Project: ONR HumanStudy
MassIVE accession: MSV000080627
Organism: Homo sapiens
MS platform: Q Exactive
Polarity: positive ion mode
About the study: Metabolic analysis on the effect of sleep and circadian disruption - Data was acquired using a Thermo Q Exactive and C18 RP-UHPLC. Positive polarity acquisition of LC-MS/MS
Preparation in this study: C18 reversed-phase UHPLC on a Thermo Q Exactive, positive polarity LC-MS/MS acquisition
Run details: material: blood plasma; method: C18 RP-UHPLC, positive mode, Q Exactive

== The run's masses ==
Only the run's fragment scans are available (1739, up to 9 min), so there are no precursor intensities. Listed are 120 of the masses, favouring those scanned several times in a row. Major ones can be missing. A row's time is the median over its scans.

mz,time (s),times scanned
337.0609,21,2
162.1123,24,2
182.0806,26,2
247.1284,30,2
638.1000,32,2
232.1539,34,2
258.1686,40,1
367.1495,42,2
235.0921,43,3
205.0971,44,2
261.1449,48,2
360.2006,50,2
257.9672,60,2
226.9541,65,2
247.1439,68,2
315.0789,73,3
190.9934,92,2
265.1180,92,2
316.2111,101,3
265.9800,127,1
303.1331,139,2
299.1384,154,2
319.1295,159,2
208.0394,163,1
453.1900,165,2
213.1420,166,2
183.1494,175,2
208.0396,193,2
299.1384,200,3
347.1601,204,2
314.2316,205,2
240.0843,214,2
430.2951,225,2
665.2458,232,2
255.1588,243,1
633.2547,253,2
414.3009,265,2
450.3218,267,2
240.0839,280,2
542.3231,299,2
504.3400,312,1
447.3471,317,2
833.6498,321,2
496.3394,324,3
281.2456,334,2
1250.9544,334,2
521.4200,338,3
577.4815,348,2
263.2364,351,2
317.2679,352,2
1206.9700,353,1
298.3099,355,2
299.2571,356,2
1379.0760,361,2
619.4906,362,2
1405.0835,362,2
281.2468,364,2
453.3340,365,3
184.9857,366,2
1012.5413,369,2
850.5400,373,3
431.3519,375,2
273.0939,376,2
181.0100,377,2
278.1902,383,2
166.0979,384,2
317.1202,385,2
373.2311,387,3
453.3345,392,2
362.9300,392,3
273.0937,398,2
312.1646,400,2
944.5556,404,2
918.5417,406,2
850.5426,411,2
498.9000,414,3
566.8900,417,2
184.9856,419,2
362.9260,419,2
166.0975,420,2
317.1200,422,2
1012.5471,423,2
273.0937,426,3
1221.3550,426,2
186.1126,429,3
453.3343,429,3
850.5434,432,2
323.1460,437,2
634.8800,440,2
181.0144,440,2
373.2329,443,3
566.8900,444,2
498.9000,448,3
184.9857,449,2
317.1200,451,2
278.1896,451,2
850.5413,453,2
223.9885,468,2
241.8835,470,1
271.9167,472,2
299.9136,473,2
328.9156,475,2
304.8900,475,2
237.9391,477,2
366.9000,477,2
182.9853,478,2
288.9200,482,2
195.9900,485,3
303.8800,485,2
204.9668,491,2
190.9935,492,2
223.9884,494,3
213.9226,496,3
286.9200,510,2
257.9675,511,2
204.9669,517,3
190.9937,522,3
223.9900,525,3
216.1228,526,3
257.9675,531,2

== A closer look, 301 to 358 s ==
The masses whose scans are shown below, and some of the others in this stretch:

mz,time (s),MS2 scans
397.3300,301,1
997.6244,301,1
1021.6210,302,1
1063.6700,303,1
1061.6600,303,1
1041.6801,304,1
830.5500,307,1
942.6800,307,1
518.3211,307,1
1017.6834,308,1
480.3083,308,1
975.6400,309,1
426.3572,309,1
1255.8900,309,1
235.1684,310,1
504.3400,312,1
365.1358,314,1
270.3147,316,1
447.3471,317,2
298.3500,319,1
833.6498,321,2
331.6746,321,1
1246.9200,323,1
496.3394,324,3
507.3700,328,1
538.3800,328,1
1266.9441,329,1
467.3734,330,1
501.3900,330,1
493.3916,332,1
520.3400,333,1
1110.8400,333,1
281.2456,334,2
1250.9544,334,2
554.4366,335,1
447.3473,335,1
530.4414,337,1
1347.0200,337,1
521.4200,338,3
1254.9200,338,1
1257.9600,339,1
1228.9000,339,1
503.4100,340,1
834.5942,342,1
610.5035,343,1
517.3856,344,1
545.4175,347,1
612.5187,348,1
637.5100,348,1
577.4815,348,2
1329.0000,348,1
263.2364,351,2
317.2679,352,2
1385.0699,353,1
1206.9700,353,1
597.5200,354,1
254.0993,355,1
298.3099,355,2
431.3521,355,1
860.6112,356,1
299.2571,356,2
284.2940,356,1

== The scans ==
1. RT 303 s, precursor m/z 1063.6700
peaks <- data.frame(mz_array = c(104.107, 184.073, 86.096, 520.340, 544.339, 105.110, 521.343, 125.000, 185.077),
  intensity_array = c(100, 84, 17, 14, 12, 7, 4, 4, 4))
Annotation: By mass alone: 104.107 C5H14NO+, 86.096 C5H12N+. Commonly read as 104.107 (choline), though other structures fit.

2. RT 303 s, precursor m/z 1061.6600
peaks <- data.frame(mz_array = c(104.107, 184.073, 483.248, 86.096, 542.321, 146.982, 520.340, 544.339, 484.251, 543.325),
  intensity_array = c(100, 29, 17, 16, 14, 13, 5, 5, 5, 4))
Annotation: Ion formula probably C52H100N2NaO14P2+. Estimated probability 0.58.
Fragment ions: 86.096 C5H12N+ | 104.107 C5H14NO+ | 146.982 C2H5NaO4P+

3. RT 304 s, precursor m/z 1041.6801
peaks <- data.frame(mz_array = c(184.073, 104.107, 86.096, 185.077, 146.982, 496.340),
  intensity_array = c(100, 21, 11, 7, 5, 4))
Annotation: Ion formula probably C52H101N2O14P2+. The selected precursor is its M+2 isotope peak. Estimated probability 0.74.

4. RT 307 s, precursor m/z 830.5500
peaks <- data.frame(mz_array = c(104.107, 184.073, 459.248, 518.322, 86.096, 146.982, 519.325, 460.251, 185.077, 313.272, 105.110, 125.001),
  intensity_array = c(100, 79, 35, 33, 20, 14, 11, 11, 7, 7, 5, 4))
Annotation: [M+Na]+ of C42H82NO11P; a weak lead is CCCCCCCCCCCCCCCC(=O)OCC(COP(=O)([O-])OCC[N+](C)(C)C)OC(=O)CCCCCCCC1OOC(CCCCCCCC)O1 or something close to it. Estimated probability 0.51.
Possible structures for C42H82NO11P [M+Na]+ (probability): CCCCCCCCCCCCCCCC(=O)OCC(COP(=O)([O-])OCC[N+](C)(C)C)OC(=O)CCCCCCCC1OOC(CCCCCCCC)O1, p=38% | not listed, p=62%
Fragment ions: 86.096 C5H12N+ | 104.107 C5H14NO+ | 146.982 C2H5NaO4P+ | 313.272 C19H37O3+

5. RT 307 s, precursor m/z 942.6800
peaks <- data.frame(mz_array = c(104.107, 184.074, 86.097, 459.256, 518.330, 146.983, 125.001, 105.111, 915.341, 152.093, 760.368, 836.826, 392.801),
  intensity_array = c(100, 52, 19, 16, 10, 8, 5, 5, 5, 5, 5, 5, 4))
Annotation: By mass alone: 104.107 C5H14NO+, 86.097 C5H12N+. Commonly read as 104.107 (choline), though other structures fit.

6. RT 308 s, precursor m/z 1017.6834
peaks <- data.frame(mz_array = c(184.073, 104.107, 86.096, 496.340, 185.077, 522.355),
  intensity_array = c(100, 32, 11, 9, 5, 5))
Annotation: By mass alone: 104.107 C5H14NO+, 86.096 C5H12N+. Commonly read as 104.107 (choline), though other structures fit.

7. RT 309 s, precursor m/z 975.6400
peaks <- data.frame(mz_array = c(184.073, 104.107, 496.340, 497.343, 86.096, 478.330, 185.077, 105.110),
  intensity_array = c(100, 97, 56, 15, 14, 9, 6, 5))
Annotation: By mass alone: 104.107 C5H14NO+, 86.096 C5H12N+. Commonly read as 104.107 (choline), though other structures fit.

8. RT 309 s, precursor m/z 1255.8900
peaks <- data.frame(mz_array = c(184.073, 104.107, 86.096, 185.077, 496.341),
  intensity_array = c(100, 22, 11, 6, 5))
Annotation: By mass alone: 104.107 C5H14NO+, 86.096 C5H12N+. Commonly read as 104.107 (choline), though other structures fit.

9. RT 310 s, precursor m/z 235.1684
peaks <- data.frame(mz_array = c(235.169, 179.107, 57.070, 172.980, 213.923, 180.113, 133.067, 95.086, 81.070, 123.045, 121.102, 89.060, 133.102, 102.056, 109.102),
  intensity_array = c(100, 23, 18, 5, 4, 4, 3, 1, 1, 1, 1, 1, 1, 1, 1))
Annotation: [M+H]+ of C15H22O2, probably 3,5-Ditert-butyl-4-hydroxybenzaldehyde, CC(C)(C)c1cc(C=O)cc(C(C)(C)C)c1O. Estimated probability 0.83.
Possible structures for C15H22O2 [M+H]+ (probability): 3,5-Ditert-butyl-4-hydroxybenzaldehyde, CC(C)(C)c1cc(C=O)cc(C(C)(C)C)c1O, p=83% | 3,5-Di-tert-butylsalicylaldehyde, CC(C)(C)c1cc(C=O)c(O)c(C(C)(C)C)c1, p=6% | not listed, p=11%
Fragment ions: 57.070 C4H9+ from *C(C)(C)C | 81.070 C6H9+ (C9H14O2 lost) | 95.086 C7H11+ (C8H12O2 lost) | 109.102 C8H13+ (C7H10O2 lost) | 179.107 C11H15O2+ from *c1cc(C=O)cc(C(C)(C)C)c1O | 235.169 C15H23O2+ precursor

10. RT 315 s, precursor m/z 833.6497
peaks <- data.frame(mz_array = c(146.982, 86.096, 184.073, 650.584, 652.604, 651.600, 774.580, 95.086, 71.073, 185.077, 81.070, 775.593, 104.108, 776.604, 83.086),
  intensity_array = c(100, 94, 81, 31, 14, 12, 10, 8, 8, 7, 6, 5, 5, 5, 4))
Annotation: Likely formula C47H91N2O6P ([M+Na]+, ion C47H91N2NaO6P+). Estimated probability 0.94. Likely class: Sphingolipids.
Fragment ions: 81.070 C6H9+ | 83.086 C6H11+ | 86.096 C5H12N+ | 95.086 C7H11+ | 104.108 C5H14NO+ | 146.982 C2H5NaO4P+ | 774.580 C44H82NNaO6P+ (C3H9N lost) | 775.593 C45H85NaO6P+ (C2H6N2 lost)

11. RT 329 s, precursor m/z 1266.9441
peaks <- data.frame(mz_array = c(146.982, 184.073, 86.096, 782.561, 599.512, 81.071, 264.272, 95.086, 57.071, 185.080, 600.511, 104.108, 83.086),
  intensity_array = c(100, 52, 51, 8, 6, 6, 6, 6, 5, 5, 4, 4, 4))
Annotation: By mass alone: 95.086 C7H11+, 86.096 C5H12N+, 81.071 C6H9+.

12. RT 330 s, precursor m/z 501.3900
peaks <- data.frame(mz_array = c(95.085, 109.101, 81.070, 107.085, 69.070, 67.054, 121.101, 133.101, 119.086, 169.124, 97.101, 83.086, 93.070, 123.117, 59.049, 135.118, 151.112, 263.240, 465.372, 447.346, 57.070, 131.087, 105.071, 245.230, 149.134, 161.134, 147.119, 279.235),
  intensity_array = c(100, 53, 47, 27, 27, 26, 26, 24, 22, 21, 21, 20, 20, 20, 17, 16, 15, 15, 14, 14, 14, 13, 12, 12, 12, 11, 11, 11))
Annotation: The ion is C32H53O4+. Estimated probability 0.97.
Fragment ions: 57.070 C4H9+ | 59.049 C3H7O+ | 67.054 C5H7+ | 69.070 C5H9+ | 81.070 C6H9+ | 83.086 C6H11+ | 93.070 C7H9+ | 95.085 C7H11+ | 97.101 C7H13+ | 105.071 C8H9+ | 107.085 C8H11+ | 109.101 C8H13+ | 119.086 C9H11+ | 121.101 C9H13+ | 123.117 C9H15+ | 133.101 C10H13+ | 151.112 C10H15O+ | 447.346 C28H47O4+ (C4H6 lost) | 465.372 C32H49O2+ (2 H2O lost)

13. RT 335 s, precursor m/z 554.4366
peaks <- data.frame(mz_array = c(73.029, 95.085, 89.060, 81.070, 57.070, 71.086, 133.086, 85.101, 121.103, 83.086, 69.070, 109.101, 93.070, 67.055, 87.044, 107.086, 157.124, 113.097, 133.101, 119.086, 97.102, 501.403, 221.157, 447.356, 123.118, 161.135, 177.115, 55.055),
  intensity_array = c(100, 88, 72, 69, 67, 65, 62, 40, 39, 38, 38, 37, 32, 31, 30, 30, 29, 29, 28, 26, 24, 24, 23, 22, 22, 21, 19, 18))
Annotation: The ion is C32H60NO6+. Estimated probability 0.92.
Fragment ions: 55.055 C4H7+ | 57.070 C4H9+ | 67.055 C5H7+ | 69.070 C5H9+ | 71.086 C5H11+ | 73.029 C3H5O2+ | 81.070 C6H9+ | 83.086 C6H11+ | 85.101 C6H13+ | 87.044 C4H7O2+ | 93.070 C7H9+ | 95.085 C7H11+ | 107.086 C8H11+ | 109.101 C8H13+ | 119.086 C9H11+ | 133.101 C10H13+

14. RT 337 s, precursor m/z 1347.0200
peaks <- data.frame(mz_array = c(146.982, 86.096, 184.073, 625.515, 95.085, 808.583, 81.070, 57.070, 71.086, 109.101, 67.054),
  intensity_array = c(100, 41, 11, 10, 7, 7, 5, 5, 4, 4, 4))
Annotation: By mass alone: 95.085 C7H11+, 86.096 C5H12N+, 81.070 C6H9+.

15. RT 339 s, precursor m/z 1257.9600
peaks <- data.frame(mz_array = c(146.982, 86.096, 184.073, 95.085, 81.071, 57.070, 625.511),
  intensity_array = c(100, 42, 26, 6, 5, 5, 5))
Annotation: By mass alone: 95.085 C7H11+, 86.096 C5H12N+, 81.071 C6H9+.

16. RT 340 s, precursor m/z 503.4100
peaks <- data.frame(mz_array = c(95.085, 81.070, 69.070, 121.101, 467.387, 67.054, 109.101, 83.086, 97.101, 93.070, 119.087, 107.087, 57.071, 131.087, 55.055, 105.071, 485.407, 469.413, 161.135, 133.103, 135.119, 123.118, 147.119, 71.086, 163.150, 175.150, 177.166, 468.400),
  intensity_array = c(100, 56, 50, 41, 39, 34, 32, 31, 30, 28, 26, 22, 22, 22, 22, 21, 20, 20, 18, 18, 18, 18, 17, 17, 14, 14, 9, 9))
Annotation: The ion is C32H55O4+. Estimated probability 0.99.
Fragment ions: 55.055 C4H7+ | 57.071 C4H9+ | 67.054 C5H7+ | 69.070 C5H9+ | 71.086 C5H11+ | 81.070 C6H9+ | 83.086 C6H11+ | 93.070 C7H9+ | 95.085 C7H11+ | 97.101 C7H13+ | 109.101 C8H13+ | 121.101 C9H13+ | 467.387 C32H51O2+ (2 H2O lost)

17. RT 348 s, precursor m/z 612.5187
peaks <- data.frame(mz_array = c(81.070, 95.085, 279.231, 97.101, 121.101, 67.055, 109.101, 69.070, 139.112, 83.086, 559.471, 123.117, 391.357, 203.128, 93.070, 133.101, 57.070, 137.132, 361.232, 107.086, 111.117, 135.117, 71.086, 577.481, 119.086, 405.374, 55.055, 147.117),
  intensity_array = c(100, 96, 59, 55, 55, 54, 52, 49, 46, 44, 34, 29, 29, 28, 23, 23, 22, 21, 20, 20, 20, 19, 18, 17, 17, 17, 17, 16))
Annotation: Likely the lipid FA 36:3;O4 (C36H66O6, [M+NH4]+). Estimated probability 0.82.
Fragment ions: 55.055 C4H7+ | 57.070 C4H9+ | 67.055 C5H7+ | 69.070 C5H9+ | 71.086 C5H11+ | 81.070 C6H9+ | 83.086 C6H11+ | 93.070 C7H9+ | 95.085 C7H11+ | 97.101 C7H13+ | 107.086 C8H11+ | 109.101 C8H13+ | 111.117 C8H15+ | 119.086 C9H11+ | 121.101 C9H13+ | 123.117 C9H15+ | 133.101 C10H13+ | 135.117 C10H15+ | 137.132 C10H17+ | 139.112 C9H15O+ | 147.117 C11H15+ | 203.128 C10H19O4+ | 279.231 C18H31O2+ | 391.357 C26H47O2+ | 405.374 C27H49O2+ | 559.471 C36H63O4+ (2 H2O + NH3 lost) | 577.481 C36H65O5+ (H2O + NH3 lost)

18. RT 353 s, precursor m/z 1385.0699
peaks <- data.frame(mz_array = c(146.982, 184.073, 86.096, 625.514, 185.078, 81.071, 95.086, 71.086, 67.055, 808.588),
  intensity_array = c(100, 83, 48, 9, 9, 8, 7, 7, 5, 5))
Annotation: By mass alone: 95.086 C7H11+, 86.096 C5H12N+, 81.071 C6H9+, 71.086 C5H11+, 67.055 C5H7+.

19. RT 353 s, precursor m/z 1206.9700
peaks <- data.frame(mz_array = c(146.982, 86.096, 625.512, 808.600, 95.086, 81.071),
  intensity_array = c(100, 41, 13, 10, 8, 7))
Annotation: Ion formula probably C64H136NO18+. Another ion of the same compound would help confirm this. Some main peaks are unassigned, so the spectrum may be mixed.

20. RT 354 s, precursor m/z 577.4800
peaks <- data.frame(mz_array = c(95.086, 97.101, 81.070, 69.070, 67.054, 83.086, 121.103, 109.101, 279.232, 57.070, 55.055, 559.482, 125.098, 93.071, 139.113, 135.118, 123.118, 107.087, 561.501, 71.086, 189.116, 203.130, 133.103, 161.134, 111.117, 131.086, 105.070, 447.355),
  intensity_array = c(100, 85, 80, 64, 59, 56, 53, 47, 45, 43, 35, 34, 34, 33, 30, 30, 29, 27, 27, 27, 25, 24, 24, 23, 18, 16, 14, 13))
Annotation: Appears at about the same time as scan 17, and the two masses fit one molecule, C36H66O6, as [M+NH4]+ there and [M+H-H2O]+ here. A weak lead: FA 36:3;O4, C36H66O6, [M+H-H2O]+. Estimated probability 0.65.
Fragment ions: 55.055 C4H7+ | 57.070 C4H9+ | 67.054 C5H7+ | 69.070 C5H9+ | 71.086 C5H11+ | 81.070 C6H9+ | 83.086 C6H11+ | 93.071 C7H9+ | 95.086 C7H11+ | 97.101 C7H13+ | 105.070 C8H9+ | 109.101 C8H13+ | 111.117 C8H15+ | 131.086 C10H11+ | 279.232 C18H31O2+

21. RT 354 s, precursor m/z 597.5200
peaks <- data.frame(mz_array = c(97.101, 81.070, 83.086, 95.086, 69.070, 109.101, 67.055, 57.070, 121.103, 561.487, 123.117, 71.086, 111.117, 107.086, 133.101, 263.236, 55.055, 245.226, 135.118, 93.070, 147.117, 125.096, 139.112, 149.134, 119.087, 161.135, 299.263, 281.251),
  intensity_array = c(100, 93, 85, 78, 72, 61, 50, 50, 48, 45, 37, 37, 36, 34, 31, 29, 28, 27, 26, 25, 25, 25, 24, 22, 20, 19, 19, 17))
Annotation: Tentative formulas, best first: C35H69N2O5+ 0.91. If right, neutral C35H68N2O5, [M+H]+. Under C35H69N2O5+: fragments: 263.236 C18H31O+, 245.226 C18H29+, 147.117 C11H15+, 139.112 C9H15O+, 133.101 C10H13+, 125.096 C8H13O+, 123.117 C9H15+, 111.117 C8H15+, 109.101 C8H13+, 107.086 C8H11+, 97.101 C7H13+, 95.086 C7H11+, 93.070 C7H9+, 83.086 C6H11+, 81.070 C6H9+, 71.086 C5H11+, 69.070 C5H9+, 67.055 C5H7+, 57.070 C4H9+, 55.055 C4H7+.

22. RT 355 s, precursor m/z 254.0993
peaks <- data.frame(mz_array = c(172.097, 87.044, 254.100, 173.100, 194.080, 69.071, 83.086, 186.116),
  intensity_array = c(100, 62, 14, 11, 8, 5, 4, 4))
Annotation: Tentatively 2-[acetyl(2-acetyloxyethyl)amino]ethyl acetate, CC(=O)OCCN(CCOC(C)=O)C(C)=O (C10H17NO5, [M+Na]+). Estimated probability 0.64. Likely class: Carboxylic acids and derivatives.
Possible structures for C10H17NO5 [M+Na]+ (probability): 2-[acetyl(2-acetyloxyethyl)amino]ethyl acetate, CC(=O)OCCN(CCOC(C)=O)C(C)=O, p=64% | not listed, p=36%
Fragment ions: 69.071 C5H9+ (C5H8NNaO5 lost) | 83.086 C6H11+ (C4H6NNaO5 lost) | 87.044 C4H7O2+ (C6H10NNaO3 lost) | 172.097 C8H14NO3+ (C2H3NaO2 lost) | 194.080 C8H13NNaO3+ (C2H4O2 lost) | 254.100 C10H17NNaO5+ precursor

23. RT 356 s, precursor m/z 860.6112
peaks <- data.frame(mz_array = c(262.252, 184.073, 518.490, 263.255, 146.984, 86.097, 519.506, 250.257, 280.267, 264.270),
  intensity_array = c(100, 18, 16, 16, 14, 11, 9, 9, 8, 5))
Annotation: A weak lead: Hex2Cer 34:2;O2, C46H85NO13, [M+H]+. Estimated probability 0.76.
Fragment ions: 86.097 C5H12N+ | 262.252 C18H32N+ | 518.490 C34H64NO2+

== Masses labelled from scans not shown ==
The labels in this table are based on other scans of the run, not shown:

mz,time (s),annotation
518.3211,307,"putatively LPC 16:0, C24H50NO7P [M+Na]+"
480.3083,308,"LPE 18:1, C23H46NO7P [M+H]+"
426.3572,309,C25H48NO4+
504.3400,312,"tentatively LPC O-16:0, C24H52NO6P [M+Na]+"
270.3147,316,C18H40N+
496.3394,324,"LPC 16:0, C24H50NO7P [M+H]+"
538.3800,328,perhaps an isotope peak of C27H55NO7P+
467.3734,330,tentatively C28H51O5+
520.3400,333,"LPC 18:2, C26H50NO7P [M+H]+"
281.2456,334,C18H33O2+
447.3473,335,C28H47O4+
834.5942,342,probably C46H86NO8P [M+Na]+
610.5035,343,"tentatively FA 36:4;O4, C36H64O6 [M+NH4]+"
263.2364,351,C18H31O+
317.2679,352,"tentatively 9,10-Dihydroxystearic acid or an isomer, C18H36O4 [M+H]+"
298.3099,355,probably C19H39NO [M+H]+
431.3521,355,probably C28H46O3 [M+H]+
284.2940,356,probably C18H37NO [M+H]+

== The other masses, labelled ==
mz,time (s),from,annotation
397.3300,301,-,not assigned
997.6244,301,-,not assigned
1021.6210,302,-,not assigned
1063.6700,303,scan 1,not assigned
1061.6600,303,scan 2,tentatively C52H100N2NaO14P2+
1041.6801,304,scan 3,perhaps an isotope peak of C52H101N2O14P2+
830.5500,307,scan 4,"tentatively CCCCCCCCCCCCCCCC(=O)OCC(COP(=O)([O-])OCC[N+](C)(C)C)OC(=O)CCCCCCCC1OOC(CCCCCCCC)O1 or an isomer, C42H82NO11P [M+Na]+"
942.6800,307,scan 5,not assigned
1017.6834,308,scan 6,not assigned
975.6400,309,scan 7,not assigned
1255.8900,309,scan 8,not assigned
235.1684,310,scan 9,"likely 3,5-Ditert-butyl-4-hydroxybenzaldehyde, C15H22O2 [M+H]+, usually a lab contaminant"
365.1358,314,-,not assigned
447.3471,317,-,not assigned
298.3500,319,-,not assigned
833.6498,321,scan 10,probably C47H91N2O6P [M+Na]+
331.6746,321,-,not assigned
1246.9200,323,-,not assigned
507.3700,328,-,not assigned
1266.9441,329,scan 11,not assigned
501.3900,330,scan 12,C32H53O4+
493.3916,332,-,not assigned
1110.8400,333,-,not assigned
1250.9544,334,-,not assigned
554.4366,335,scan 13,C32H60NO6+
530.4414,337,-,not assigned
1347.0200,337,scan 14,not assigned
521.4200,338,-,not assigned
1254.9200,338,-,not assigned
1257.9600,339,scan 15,not assigned
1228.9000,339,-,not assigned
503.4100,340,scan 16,C32H55O4+
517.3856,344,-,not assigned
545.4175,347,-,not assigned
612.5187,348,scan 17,"likely FA 36:3;O4, C36H66O6 [M+NH4]+"
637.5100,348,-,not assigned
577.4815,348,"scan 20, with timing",probably [M+H-H2O]+ of the molecule that gives 612.5187 (likely FA 36:3;O4)
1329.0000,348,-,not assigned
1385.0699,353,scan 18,not assigned
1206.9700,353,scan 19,tentatively C64H136NO18+ (the spectrum may be mixed)
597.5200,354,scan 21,not assigned
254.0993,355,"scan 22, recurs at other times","tentatively 2-[acetyl(2-acetyloxyethyl)amino]ethyl acetate, C10H17NO5 [M+Na]+, usually a lab contaminant (perhaps background, or a peak's tail)"
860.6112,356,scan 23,"tentatively Hex2Cer 34:2;O2, C46H85NO13 [M+H]+"
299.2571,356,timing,"probably [M+H-H2O]+ of the molecule that gives 317.2679 (tentatively 9,10-Dihydroxystearic acid or an isomer)"

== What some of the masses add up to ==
- At 348 s, 2 masses probably come from one molecule, likely FA 36:3;O4 (C36H66O6): 612.5187 [M+NH4]+ and 577.4815 [M+H-H2O]+.
- At 352 s, 2 masses probably come from one molecule, tentatively 9,10-Dihydroxystearic acid or an isomer (C18H36O4): 317.2679 [M+H]+ and 299.2571 [M+H-H2O]+.